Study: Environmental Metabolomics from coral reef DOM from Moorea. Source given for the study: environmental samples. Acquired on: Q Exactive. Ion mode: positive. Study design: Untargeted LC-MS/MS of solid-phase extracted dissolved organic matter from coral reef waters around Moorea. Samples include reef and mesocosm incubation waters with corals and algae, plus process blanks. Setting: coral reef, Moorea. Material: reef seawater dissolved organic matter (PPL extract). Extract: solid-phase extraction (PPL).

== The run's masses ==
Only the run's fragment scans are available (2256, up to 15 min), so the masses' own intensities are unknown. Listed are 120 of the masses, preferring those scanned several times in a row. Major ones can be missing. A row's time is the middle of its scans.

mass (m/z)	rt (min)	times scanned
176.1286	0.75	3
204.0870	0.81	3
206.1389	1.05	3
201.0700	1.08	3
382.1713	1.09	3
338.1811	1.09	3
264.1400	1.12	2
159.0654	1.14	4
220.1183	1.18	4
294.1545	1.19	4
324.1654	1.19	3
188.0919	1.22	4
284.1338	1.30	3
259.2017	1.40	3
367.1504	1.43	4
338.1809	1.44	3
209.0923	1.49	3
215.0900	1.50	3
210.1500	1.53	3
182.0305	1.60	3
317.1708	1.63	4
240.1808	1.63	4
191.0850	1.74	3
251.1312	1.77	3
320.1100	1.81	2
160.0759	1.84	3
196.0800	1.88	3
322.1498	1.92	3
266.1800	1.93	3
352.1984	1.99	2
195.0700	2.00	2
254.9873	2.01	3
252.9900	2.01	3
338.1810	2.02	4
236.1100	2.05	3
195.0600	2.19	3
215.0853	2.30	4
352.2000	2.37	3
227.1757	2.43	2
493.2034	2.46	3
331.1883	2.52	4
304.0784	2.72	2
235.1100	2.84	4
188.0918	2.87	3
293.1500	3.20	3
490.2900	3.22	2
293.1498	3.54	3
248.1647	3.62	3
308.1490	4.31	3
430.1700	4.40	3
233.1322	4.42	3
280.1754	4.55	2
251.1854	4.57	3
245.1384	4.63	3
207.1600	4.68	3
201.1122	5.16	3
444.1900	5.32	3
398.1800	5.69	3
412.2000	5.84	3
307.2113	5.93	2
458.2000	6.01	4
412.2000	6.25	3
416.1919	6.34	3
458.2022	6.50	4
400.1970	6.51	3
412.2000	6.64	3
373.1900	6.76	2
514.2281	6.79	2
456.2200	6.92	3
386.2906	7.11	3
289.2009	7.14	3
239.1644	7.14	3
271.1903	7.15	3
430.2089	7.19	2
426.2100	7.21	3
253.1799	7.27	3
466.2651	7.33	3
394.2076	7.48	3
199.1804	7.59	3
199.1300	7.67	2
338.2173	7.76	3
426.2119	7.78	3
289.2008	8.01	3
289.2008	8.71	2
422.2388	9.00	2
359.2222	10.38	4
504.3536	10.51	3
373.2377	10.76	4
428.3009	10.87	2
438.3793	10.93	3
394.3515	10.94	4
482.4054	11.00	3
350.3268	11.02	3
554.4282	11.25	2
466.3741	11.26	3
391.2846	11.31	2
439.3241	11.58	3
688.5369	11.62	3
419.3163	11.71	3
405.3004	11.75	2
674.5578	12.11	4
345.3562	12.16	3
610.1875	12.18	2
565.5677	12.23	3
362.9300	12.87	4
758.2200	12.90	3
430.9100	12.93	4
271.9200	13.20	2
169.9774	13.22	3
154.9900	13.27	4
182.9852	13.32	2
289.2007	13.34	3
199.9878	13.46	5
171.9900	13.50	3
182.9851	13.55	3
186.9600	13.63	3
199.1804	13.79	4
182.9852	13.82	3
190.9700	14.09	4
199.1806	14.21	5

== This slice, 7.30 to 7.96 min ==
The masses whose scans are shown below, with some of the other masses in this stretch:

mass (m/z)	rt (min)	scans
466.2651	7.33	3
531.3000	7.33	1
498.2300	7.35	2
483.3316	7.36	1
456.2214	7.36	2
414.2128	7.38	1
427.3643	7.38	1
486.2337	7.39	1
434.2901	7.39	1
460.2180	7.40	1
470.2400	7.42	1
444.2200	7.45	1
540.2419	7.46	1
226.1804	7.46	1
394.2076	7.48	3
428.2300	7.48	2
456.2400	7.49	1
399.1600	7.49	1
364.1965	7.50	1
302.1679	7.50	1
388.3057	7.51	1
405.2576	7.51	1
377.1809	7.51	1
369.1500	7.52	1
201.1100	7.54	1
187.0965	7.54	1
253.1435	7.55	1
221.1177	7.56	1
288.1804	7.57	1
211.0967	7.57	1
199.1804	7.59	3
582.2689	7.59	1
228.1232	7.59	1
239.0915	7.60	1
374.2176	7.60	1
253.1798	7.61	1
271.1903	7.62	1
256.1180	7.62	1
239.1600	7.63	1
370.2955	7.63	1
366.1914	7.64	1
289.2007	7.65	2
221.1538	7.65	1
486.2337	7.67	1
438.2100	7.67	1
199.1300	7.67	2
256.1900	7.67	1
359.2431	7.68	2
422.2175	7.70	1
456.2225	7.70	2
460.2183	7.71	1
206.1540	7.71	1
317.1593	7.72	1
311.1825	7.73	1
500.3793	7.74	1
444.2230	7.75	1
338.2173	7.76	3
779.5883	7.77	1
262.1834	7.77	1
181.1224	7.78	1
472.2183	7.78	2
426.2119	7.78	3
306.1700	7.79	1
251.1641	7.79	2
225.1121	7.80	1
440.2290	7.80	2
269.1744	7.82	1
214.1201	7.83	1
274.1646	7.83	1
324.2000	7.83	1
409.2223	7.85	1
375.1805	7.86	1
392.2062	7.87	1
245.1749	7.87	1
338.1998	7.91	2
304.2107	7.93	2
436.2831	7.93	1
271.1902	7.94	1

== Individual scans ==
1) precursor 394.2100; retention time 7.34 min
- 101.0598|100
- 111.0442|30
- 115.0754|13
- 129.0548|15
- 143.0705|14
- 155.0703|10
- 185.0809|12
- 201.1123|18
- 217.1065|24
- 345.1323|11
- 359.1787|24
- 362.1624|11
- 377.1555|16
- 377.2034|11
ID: Low-mass fragments fit 155.0703 C8H11O3+, 143.0705 C7H11O3+, 129.0548 C6H9O3+, 115.0754 C6H11O2+, 111.0442 C6H7O2+, 101.0598 C5H9O2+.

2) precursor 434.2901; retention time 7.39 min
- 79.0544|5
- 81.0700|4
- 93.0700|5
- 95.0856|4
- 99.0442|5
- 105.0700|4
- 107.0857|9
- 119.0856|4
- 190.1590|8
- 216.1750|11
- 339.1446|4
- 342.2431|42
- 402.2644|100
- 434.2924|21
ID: Likely formula C25H39NO5 ([M+H]+, ion C25H40NO5+).
Annotated peaks: m/z 434.2924 C25H40NO5+ (precursor); m/z 402.2644 C24H36NO4+ (loss of CH4O); m/z 342.2431 C22H32NO2+ (loss of C3H8O3); m/z 216.1750 C15H22N+; m/z 190.1590 C13H20N+; m/z 107.0857 C8H11+; m/z 99.0442 C5H7O2+; m/z 95.0856 C7H11+; m/z 93.0700 C7H9+; m/z 79.0544 C6H7+
Ranked candidates for C25H39NO5 [M+H]+: CCN1CC2(C)CCC(OC)C34C5CC6C(OC)CC(O)(C(CC23)C14)C5C6OC(C)=O, p=19%; not listed, p=81%

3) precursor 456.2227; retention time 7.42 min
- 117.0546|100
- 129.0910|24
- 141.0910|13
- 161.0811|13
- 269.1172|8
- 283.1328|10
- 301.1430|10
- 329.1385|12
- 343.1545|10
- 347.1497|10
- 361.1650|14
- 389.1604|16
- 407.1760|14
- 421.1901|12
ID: Likely formula C22H30O9 ([M+NH4]+, ion C22H34NO9+). A better scan would help confirm this.
Annotated peaks: m/z 389.1604 C21H25O7+; m/z 361.1650 C20H25O6+; m/z 347.1497 C19H23O6+; m/z 343.1545 C20H23O5+; m/z 329.1385 C19H21O5+; m/z 161.0811 C7H13O4+; m/z 141.0910 C8H13O2+; m/z 129.0910 C7H13O2+; m/z 117.0546 C5H9O3+

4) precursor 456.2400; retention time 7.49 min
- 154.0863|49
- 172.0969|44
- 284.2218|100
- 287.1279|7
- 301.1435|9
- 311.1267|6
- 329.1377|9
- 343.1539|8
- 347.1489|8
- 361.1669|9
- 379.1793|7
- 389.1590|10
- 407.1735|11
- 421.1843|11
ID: Low-mass fragments fit 172.0969 C8H14NO3+, 154.0863 C8H12NO2+. Tentative formulas, best first: C26H34NO6+ 0.17.

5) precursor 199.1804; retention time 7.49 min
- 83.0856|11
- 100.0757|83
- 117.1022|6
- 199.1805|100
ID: Likely formula C11H22N2O ([M+H]+, ion C11H23N2O+).
Annotated peaks: m/z 199.1805 C11H23N2O+ (precursor); m/z 117.1022 C5H13N2O+ (loss of C6H10); m/z 100.0757 C5H10NO+ (loss of C6H13N); m/z 83.0856 C6H11+
Ranked candidates for C11H22N2O [M+H]+: O=CNCCCCNC1CCCCC1 (in silico), p=7%; 5-(cyclohexylamino)pentanamide, NC(=O)CCCCNC1CCCCC1, p=4%; N-[3-(cyclohexylamino)propyl]acetamide, CC(=O)NCCCNC1CCCCC1 (in silico), p=4%; not listed, p=85%

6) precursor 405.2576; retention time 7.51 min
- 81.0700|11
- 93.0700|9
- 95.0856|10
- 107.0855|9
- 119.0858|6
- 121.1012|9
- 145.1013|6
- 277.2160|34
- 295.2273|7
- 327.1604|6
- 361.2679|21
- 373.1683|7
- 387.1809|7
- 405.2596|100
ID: Neutral losses: CO2 to 361.2679. Low-mass fragments fit 145.1013 C11H13+, 121.1012 C9H13+, 119.0858 C9H11+, 107.0855 C8H11+, 95.0856 C7H11+, 93.0700 C7H9+, 81.0700 C6H9+. Tentative formulas, best first: C23H37N2O2S+ 0.25.

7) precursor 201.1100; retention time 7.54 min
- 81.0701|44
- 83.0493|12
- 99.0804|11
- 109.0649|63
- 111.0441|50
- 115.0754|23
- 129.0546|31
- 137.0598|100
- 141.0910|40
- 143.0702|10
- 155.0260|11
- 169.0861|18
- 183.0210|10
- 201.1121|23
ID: Ion formula C10H17O4+; adduct and structure open.
Annotated peaks: m/z 201.1121 C10H17O4+ (precursor); m/z 169.0861 C9H13O3+ (loss of CH4O); m/z 143.0702 C7H11O3+ (loss of C3H6O); m/z 141.0910 C8H13O2+ (loss of C2H4O2); m/z 137.0598 C8H9O2+; m/z 129.0546 C6H9O3+ (loss of C4H8O); m/z 115.0754 C6H11O2+ (loss of C4H6O2); m/z 111.0441 C6H7O2+ (loss of C4H10O2); m/z 109.0649 C7H9O+ (loss of C3H8O3); m/z 99.0804 C6H11O+; m/z 83.0493 C5H7O+; m/z 81.0701 C6H9+

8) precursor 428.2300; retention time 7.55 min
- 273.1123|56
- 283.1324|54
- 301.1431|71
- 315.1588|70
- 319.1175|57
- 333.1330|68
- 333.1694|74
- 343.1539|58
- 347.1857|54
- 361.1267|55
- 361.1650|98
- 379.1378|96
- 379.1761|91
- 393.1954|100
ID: Likely formula C21H30O8 ([M+NH4]+, ion C21H34NO8+).
Annotated peaks: m/z 379.1761 C20H27O7+; m/z 361.1650 C20H25O6+; m/z 347.1857 C20H27O5+; m/z 343.1539 C20H23O5+; m/z 333.1694 C19H25O5+; m/z 333.1330 C18H21O6+; m/z 315.1588 C19H23O4+; m/z 301.1431 C18H21O4+; m/z 283.1324 C18H19O3+

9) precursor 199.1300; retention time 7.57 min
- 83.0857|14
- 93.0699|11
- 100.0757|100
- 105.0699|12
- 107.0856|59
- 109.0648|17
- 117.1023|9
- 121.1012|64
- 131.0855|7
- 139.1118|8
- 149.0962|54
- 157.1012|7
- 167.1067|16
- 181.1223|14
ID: Unassigned.

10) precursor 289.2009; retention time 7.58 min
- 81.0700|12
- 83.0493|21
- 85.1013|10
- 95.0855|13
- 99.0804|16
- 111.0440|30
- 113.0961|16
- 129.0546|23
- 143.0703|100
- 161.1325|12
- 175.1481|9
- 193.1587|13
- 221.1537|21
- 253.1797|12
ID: Likely formula C15H28O5 ([M+H]+, ion C15H29O5+).
Annotated peaks: m/z 253.1797 C15H25O3+ (loss of 2 H2O); m/z 221.1537 C14H21O2+; m/z 193.1587 C13H21O+; m/z 175.1481 C13H19+; m/z 161.1325 C12H17+; m/z 143.0703 C7H11O3+; m/z 129.0546 C6H9O3+; m/z 113.0961 C7H13O+; m/z 111.0440 C6H7O2+; m/z 99.0804 C6H11O+; m/z 95.0855 C7H11+; m/z 85.1013 C6H13+; m/z 83.0493 C5H7O+; m/z 81.0700 C6H9+

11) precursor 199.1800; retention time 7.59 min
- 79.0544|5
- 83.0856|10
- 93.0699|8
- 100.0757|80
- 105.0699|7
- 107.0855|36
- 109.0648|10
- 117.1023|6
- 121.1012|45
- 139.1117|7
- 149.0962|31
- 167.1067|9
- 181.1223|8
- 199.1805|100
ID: Likely formula C11H22N2O ([M+H]+, ion C11H23N2O+).
Annotated peaks: m/z 199.1805 C11H23N2O+ (precursor); m/z 139.1117 C9H15O+ (loss of C2H8N2); m/z 121.1012 C9H13+; m/z 117.1023 C5H13N2O+ (loss of C6H10); m/z 109.0648 C7H9O+; m/z 107.0855 C8H11+; m/z 105.0699 C8H9+; m/z 100.0757 C5H10NO+ (loss of C6H13N); m/z 93.0699 C7H9+; m/z 83.0856 C6H11+; m/z 79.0544 C6H7+

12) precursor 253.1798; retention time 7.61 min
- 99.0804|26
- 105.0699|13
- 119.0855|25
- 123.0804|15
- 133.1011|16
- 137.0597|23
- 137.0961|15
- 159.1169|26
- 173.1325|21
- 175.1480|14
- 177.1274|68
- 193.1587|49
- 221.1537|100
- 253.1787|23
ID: Elutes with scan 10, and the two masses fit one molecule, C15H28O5, as [M+H]+ there and [M+H-2H2O]+ here. The ion is then C15H25O3+.
Annotated peaks: m/z 253.1787 C15H25O3+ (precursor); m/z 221.1537 C14H21O2+ (loss of CH4O); m/z 193.1587 C13H21O+ (loss of C2H4O2); m/z 177.1274 C12H17O+ (loss of C3H8O2); m/z 175.1480 C13H19+ (loss of C2H6O3); m/z 173.1325 C13H17+; m/z 159.1169 C12H15+; m/z 137.0961 C9H13O+; m/z 137.0597 C8H9O2+; m/z 133.1011 C10H13+; m/z 123.0804 C8H11O+; m/z 119.0855 C9H11+; m/z 105.0699 C8H9+; m/z 99.0804 C6H11O+

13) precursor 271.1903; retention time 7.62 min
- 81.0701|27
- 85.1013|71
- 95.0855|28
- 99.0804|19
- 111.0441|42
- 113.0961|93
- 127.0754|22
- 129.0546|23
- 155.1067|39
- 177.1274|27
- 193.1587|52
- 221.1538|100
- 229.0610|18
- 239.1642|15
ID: Appears at about the same time as scan 10, and the two masses fit one molecule, C15H28O5, as [M+H]+ there and [M+H-H2O]+ here. The ion is then C15H27O4+.
Annotated peaks: m/z 239.1642 C14H23O3+ (loss of CH4O); m/z 221.1538 C14H21O2+; m/z 193.1587 C13H21O+ (loss of C2H6O3); m/z 177.1274 C12H17O+; m/z 155.1067 C9H15O2+; m/z 129.0546 C6H9O3+; m/z 127.0754 C7H11O2+; m/z 113.0961 C7H13O+; m/z 111.0441 C6H7O2+; m/z 99.0804 C6H11O+; m/z 95.0855 C7H11+; m/z 85.1013 C6H13+; m/z 81.0701 C6H9+

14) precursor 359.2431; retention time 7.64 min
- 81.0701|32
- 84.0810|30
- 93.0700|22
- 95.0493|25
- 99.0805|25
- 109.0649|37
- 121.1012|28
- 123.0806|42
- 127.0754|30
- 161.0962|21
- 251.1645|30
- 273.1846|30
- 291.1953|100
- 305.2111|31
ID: Neutral losses: 3 H2O to 305.2111. Low-mass fragments fit 127.0754 C7H11O2+, 123.0806 C8H11O+, 121.1012 C9H13+, 109.0649 C7H9O+, 99.0805 C6H11O+, 95.0493 C6H7O+, 93.0700 C7H9+, 84.0810 C5H10N+, 81.0701 C6H9+.

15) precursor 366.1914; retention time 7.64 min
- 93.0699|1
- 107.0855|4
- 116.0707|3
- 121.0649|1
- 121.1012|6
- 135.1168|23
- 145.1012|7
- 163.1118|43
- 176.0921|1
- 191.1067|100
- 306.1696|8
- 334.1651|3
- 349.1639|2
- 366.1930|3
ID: Likely formula C19H24O6 ([M+NH4]+, ion C19H28NO6+).
Annotated peaks: m/z 366.1930 C19H28NO6+ (precursor); m/z 306.1696 C17H24NO4+ (loss of C2H4O2); m/z 191.1067 C12H15O2+; m/z 163.1118 C11H15O+; m/z 145.1012 C11H13+; m/z 135.1168 C10H15+; m/z 121.1012 C9H13+

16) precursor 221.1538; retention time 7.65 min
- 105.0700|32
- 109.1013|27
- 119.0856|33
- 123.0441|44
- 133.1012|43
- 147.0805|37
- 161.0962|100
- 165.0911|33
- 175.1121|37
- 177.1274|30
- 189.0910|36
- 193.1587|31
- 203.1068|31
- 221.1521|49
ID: Ion formula C14H21O2+; adduct and structure open.
Annotated peaks: m/z 221.1521 C14H21O2+ (precursor); m/z 193.1587 C13H21O+ (loss of CO); m/z 177.1274 C12H17O+ (loss of C2H4O); m/z 175.1121 C12H15O+ (loss of C2H6O); m/z 165.0911 C10H13O2+ (loss of C4H8); m/z 161.0962 C11H13O+ (loss of C3H8O); m/z 147.0805 C10H11O+ (loss of C4H10O); m/z 133.1012 C10H13+ (loss of C4H8O2); m/z 123.0441 C7H7O2+ (loss of C7H14); m/z 119.0856 C9H11+; m/z 109.1013 C8H13+; m/z 105.0700 C8H9+

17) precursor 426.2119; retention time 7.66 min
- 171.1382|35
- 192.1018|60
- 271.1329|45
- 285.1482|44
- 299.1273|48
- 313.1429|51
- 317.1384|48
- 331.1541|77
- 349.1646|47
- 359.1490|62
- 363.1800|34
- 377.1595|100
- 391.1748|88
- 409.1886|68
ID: Ion formula C21H32NO8+; adduct and structure open.
Annotated peaks: m/z 391.1748 C21H27O7+ (loss of H2O + NH3); m/z 377.1595 C20H25O7+; m/z 363.1800 C20H27O6+ (loss of CH5NO2); m/z 359.1490 C20H23O6+; m/z 349.1646 C19H25O6+ (loss of C2H7NO2); m/z 331.1541 C19H23O5+; m/z 317.1384 C18H21O5+; m/z 313.1429 C19H21O4+; m/z 299.1273 C18H19O4+; m/z 285.1482 C18H21O3+; m/z 192.1018 C11H14NO2+; m/z 171.1382 C10H19O2+

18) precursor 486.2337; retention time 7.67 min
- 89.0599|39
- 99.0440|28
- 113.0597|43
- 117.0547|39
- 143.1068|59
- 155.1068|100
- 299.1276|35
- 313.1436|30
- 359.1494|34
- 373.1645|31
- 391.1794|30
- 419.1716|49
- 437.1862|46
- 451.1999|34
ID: Likely formula C23H32O10 ([M+NH4]+, ion C23H36NO10+).
Annotated peaks: m/z 419.1716 C22H27O8+; m/z 373.1645 C21H25O6+; m/z 359.1494 C20H23O6+; m/z 155.1068 C9H15O2+; m/z 143.1068 C8H15O2+; m/z 117.0547 C5H9O3+; m/z 113.0597 C6H9O2+; m/z 99.0440 C5H7O2+; m/z 89.0599 C4H9O2+

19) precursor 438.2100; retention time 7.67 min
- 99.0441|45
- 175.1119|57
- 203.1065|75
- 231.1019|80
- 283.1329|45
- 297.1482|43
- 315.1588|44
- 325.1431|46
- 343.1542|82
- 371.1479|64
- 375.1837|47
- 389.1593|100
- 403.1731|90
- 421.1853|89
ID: Ion formula C22H32NO8+; adduct and structure open.
Annotated peaks: m/z 421.1853 C22H29O8+ (loss of NH3); m/z 389.1593 C21H25O7+; m/z 371.1479 C21H23O6+; m/z 343.1542 C20H23O5+; m/z 325.1431 C20H21O4+; m/z 315.1588 C19H23O4+; m/z 297.1482 C19H21O3+; m/z 231.1019 C14H15O3+; m/z 203.1065 C13H15O2+; m/z 175.1119 C12H15O+; m/z 99.0441 C5H7O2+

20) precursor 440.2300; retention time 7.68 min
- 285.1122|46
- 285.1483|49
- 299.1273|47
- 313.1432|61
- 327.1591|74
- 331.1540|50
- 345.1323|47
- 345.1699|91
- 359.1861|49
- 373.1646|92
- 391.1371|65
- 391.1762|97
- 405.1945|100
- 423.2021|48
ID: Likely formula C22H30O8 ([M+NH4]+, ion C22H34NO8+).
Annotated peaks: m/z 423.2021 C22H31O8+ (loss of NH3); m/z 391.1762 C21H27O7+; m/z 373.1646 C21H25O6+; m/z 359.1861 C21H27O5+; m/z 345.1699 C20H25O5+; m/z 345.1323 C19H21O6+; m/z 331.1540 C19H23O5+; m/z 327.1591 C20H23O4+; m/z 313.1432 C19H21O4+

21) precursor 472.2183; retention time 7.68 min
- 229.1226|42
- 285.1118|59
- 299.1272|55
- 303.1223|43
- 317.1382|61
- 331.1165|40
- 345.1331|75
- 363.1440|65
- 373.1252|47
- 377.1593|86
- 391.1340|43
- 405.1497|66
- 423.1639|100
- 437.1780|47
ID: Likely formula C22H30O10 ([M+NH4]+, ion C22H34NO10+).
Annotated peaks: m/z 423.1639 C21H27O9+; m/z 377.1593 C20H25O7+; m/z 363.1440 C19H23O7+; m/z 345.1331 C19H21O6+; m/z 229.1226 C15H17O2+

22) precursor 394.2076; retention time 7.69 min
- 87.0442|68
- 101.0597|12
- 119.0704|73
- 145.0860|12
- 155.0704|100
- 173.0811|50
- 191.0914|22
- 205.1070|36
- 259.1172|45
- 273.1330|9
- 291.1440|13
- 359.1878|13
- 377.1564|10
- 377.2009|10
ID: Likely formula C17H28O9 ([M+NH4]+, ion C17H32NO9+).
Annotated peaks: m/z 291.1440 C13H23O7+; m/z 273.1330 C13H21O6+; m/z 259.1172 C12H19O6+; m/z 205.1070 C9H17O5+; m/z 191.0914 C8H15O5+; m/z 173.0811 C8H13O4+; m/z 155.0704 C8H11O3+; m/z 145.0860 C7H13O3+; m/z 119.0704 C5H11O3+; m/z 101.0597 C5H9O2+; m/z 87.0442 C4H7O2+

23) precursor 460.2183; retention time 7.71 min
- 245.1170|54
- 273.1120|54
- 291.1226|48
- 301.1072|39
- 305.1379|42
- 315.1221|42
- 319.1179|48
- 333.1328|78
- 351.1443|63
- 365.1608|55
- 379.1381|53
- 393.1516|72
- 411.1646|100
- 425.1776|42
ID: Likely formula C21H30O10 ([M+NH4]+, ion C21H34NO10+).
Annotated peaks: m/z 411.1646 C20H27O9+; m/z 379.1381 C19H23O8+; m/z 365.1608 C19H25O7+; m/z 351.1443 C18H23O7+; m/z 333.1328 C18H21O6+; m/z 315.1221 C18H19O5+; m/z 245.1170 C15H17O3+

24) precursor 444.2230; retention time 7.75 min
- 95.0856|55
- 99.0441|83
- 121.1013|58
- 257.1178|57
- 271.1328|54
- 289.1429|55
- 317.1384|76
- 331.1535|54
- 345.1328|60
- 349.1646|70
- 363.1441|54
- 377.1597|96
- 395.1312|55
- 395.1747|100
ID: Likely formula C21H30O9 ([M+NH4]+, ion C21H34NO9+).
Annotated peaks: m/z 377.1597 C20H25O7+; m/z 363.1441 C19H23O7+; m/z 349.1646 C19H25O6+; m/z 345.1328 C19H21O6+; m/z 331.1535 C19H23O5+; m/z 317.1384 C18H21O5+; m/z 121.1013 C9H13+; m/z 99.0441 C5H7O2+; m/z 95.0856 C7H11+

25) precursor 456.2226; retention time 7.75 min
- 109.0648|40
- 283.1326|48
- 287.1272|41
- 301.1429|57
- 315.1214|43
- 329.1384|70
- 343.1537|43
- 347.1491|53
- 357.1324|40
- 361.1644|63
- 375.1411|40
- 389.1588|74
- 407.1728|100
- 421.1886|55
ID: Likely formula C22H30O9 ([M+NH4]+, ion C22H34NO9+).
Annotated peaks: m/z 389.1588 C21H25O7+; m/z 361.1644 C20H25O6+; m/z 357.1324 C20H21O6+; m/z 347.1491 C19H23O6+; m/z 343.1537 C20H23O5+; m/z 329.1384 C19H21O5+; m/z 109.0648 C7H9O+

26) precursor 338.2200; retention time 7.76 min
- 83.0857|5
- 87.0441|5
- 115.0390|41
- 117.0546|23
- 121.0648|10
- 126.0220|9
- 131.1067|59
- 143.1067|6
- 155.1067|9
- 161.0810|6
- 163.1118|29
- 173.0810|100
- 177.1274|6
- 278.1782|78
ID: Low-mass fragments fit 163.1118 C11H15O+, 143.1067 C8H15O2+, 131.1067 C7H15O2+, 121.0648 C8H9O+, 117.0546 C5H9O3+, 115.0390 C5H7O3+, 87.0441 C4H7O2+, 83.0857 C6H11+.

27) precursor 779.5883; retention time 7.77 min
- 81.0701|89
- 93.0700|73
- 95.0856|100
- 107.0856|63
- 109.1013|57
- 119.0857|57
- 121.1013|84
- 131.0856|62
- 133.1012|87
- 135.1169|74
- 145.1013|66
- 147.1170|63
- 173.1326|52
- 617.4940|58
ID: Low-mass fragments fit 173.1326 C13H17+, 147.1170 C11H15+, 145.1013 C11H13+, 135.1169 C10H15+, 133.1012 C10H13+, 131.0856 C10H11+, 121.1013 C9H13+, 119.0857 C9H11+, 109.1013 C8H13+, 107.0856 C8H11+, 95.0856 C7H11+, 93.0700 C7H9+, 81.0701 C6H9+.

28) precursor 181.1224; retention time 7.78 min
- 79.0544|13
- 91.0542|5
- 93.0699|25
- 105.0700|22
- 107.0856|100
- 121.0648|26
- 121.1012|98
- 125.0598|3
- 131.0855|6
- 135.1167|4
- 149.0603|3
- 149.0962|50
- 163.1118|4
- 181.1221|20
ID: Ion formula C11H17O2+; adduct and structure open.
Annotated peaks: m/z 181.1221 C11H17O2+ (precursor); m/z 163.1118 C11H15O+ (loss of H2O); m/z 149.0962 C10H13O+ (loss of CH4O); m/z 135.1167 C10H15+ (loss of CH2O2); m/z 131.0855 C10H11+; m/z 121.1012 C9H13+ (loss of C2H4O2); m/z 121.0648 C8H9O+ (loss of C3H8O); m/z 107.0856 C8H11+ (loss of C3H6O2); m/z 105.0700 C8H9+ (loss of C3H8O2); m/z 93.0699 C7H9+ (loss of C4H8O2); m/z 91.0542 C7H7+ (loss of C4H10O2); m/z 79.0544 C6H7+

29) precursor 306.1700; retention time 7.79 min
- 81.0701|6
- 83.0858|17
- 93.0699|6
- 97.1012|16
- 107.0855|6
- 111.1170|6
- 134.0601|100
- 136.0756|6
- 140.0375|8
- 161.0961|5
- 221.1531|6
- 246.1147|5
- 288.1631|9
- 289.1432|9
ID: Ion formula C17H24NO4+; adduct and structure open.
Annotated peaks: m/z 289.1432 C17H21O4+ (loss of NH3); m/z 221.1531 C14H21O2+ (loss of C3H3NO2); m/z 161.0961 C11H13O+; m/z 136.0756 C8H10NO+; m/z 134.0601 C8H8NO+; m/z 111.1170 C8H15+; m/z 107.0855 C8H11+; m/z 97.1012 C7H13+; m/z 93.0699 C7H9+; m/z 83.0858 C6H11+; m/z 81.0701 C6H9+

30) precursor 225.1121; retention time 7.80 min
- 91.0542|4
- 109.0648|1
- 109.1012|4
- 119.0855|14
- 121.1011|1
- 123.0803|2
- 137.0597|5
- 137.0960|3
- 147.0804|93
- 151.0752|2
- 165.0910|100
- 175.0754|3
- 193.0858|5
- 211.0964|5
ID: Ion formula C12H17O4+; adduct and structure open.
Annotated peaks: m/z 211.0964 C11H15O4+ (loss of CH2); m/z 193.0858 C11H13O3+ (loss of CH4O); m/z 165.0910 C10H13O2+ (loss of C2H4O2); m/z 147.0804 C10H11O+ (loss of C2H6O3); m/z 137.0597 C8H9O2+ (loss of C4H8O2); m/z 119.0855 C9H11+

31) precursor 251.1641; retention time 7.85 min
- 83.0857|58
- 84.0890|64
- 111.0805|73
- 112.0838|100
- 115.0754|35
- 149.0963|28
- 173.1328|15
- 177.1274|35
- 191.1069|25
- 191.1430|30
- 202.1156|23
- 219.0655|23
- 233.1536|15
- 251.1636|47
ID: Likely formula C15H22O3 ([M+H]+, ion C15H23O3+).
Annotated peaks: m/z 251.1636 C15H23O3+ (precursor); m/z 233.1536 C15H21O2+ (loss of H2O); m/z 191.1430 C13H19O+ (loss of C2H4O2); m/z 191.1069 C12H15O2+ (loss of C3H8O); m/z 177.1274 C12H17O+ (loss of C3H6O2); m/z 173.1328 C13H17+ (loss of C2H6O3); m/z 149.0963 C10H13O+; m/z 115.0754 C6H11O2+; m/z 111.0805 C7H11O+; m/z 83.0857 C6H11+

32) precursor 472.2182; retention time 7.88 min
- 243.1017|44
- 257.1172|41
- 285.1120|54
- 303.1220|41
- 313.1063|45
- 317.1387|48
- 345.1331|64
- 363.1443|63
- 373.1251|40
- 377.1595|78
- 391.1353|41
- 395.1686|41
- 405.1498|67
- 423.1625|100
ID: Likely formula C22H30O10 ([M+NH4]+, ion C22H34NO10+).
Annotated peaks: m/z 395.1686 C20H27O8+ (loss of C2H7NO2); m/z 377.1595 C20H25O7+; m/z 363.1443 C19H23O7+; m/z 345.1331 C19H21O6+; m/z 257.1172 C16H17O3+; m/z 243.1017 C15H15O3+

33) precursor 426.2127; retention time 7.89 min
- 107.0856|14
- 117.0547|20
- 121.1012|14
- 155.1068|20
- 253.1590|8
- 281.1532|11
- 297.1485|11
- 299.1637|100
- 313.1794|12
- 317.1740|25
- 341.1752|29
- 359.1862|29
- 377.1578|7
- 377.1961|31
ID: Likely formula C21H28O8 ([M+NH4]+, ion C21H32NO8+). A better scan would help confirm this.
Annotated peaks: m/z 317.1740 C19H25O4+; m/z 313.1794 C20H25O3+; m/z 299.1637 C19H23O3+; m/z 297.1485 C19H21O3+; m/z 281.1532 C19H21O2+; m/z 253.1590 C18H21O+; m/z 155.1068 C9H15O2+; m/z 121.1012 C9H13+; m/z 117.0547 C5H9O3+; m/z 107.0856 C8H11+

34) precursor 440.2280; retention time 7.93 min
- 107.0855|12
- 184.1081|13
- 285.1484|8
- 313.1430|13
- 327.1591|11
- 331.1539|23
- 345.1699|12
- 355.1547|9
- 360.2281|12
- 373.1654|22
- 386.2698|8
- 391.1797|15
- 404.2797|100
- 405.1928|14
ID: Likely formula C22H30O8 ([M+NH4]+, ion C22H34NO8+).

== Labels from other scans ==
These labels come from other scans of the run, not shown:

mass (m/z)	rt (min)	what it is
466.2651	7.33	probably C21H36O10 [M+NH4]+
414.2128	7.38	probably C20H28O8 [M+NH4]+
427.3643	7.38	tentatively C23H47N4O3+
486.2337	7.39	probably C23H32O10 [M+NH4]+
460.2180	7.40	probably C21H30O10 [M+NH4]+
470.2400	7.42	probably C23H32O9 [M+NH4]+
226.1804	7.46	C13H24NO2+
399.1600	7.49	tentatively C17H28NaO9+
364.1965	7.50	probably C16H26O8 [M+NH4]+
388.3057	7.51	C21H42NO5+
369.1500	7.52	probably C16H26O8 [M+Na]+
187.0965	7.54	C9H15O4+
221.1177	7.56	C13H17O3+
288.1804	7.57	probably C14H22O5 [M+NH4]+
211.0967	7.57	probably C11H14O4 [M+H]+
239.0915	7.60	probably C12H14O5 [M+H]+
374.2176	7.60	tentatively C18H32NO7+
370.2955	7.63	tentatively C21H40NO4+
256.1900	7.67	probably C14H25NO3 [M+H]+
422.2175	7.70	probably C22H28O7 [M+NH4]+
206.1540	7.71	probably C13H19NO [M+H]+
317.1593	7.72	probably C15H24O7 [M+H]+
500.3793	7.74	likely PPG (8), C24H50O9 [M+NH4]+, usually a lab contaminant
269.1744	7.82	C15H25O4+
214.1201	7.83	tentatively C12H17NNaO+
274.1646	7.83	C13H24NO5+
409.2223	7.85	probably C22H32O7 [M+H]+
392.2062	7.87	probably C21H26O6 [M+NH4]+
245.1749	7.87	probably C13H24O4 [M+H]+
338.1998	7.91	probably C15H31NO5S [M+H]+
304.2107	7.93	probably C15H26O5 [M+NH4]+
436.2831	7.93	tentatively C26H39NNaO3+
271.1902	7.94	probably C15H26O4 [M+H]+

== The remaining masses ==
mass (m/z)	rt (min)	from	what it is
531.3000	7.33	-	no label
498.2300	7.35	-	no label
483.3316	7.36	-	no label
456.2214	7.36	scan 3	probably C22H30O9 [M+NH4]+
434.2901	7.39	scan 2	probably C25H39NO5 [M+H]+
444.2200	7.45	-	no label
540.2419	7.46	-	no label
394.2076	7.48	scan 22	probably C17H28O9 [M+NH4]+
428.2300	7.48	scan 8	probably C21H30O8 [M+NH4]+
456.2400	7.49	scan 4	no label
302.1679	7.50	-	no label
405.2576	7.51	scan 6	no label
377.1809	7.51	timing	probably [M+H]+ of the molecule that gives 394.2076 (C17H28O9)
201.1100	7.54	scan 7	C10H17O4+
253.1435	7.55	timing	probably [M+H-H2O]+ of the molecule that gives 288.1804 (C14H22O5)
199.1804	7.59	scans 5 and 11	probably C11H22N2O [M+H]+
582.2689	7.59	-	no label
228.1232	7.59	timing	probably [M+NH4]+ of the molecule that gives 211.0967 (C11H14O4)
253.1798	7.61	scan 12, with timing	probably [M+H-2H2O]+ of the molecule that gives 289.2007 (C15H28O5)
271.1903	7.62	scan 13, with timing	probably [M+H-H2O]+ of the molecule that gives 289.2007 (C15H28O5)
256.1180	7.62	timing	probably [M+NH4]+ of the molecule that gives 239.0915 (C12H14O5)
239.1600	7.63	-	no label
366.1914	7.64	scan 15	probably C19H24O6 [M+NH4]+
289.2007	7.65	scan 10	probably C15H28O5 [M+H]+
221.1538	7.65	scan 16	C14H21O2+
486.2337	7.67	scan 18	probably C23H32O10 [M+NH4]+
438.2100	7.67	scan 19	C22H32NO8+
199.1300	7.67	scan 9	no label
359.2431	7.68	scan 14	no label
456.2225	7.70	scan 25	probably C22H30O9 [M+NH4]+
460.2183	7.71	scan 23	probably C21H30O10 [M+NH4]+
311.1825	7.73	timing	probably [M+Na]+ of the molecule that gives 289.2007 (C15H28O5)
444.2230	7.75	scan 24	probably C21H30O9 [M+NH4]+
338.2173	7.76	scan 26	no label
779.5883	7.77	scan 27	no label
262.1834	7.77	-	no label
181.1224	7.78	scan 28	C11H17O2+
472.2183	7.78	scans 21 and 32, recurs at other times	probably C22H30O10 [M+NH4]+ (perhaps background, or a peak's tail)
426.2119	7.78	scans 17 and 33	probably C21H28O8 [M+NH4]+
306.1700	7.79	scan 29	C17H24NO4+
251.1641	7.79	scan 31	probably C15H22O3 [M+H]+
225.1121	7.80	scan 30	C12H17O4+
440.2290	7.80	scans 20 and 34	probably C22H30O8 [M+NH4]+
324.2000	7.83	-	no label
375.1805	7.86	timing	probably [M+H]+ of the molecule that gives 392.2062 (C21H26O6)

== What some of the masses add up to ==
- At 7.48 min, 2 masses probably come from one molecule, C17H28O9: 394.2076 [M+NH4]+ and 377.1809 [M+H]+.
- At 7.57 min, 2 masses probably come from one molecule, C14H22O5: 288.1804 [M+NH4]+ and 253.1435 [M+H-H2O]+.
- At 7.57 min, 2 masses probably come from one molecule, C11H14O4: 211.0967 [M+H]+ and 228.1232 [M+NH4]+.
- At 7.60 min, 2 masses probably come from one molecule, C12H14O5: 239.0915 [M+H]+ and 256.1180 [M+NH4]+.
- At 7.65 min, 4 masses probably come from one molecule, C15H28O5: 289.2007 [M+H]+, 311.1825 [M+Na]+, 271.1903 [M+H-H2O]+ and 253.1798 [M+H-2H2O]+.
- At 7.87 min, 2 masses probably come from one molecule, C21H26O6: 392.2062 [M+NH4]+ and 375.1805 [M+H]+.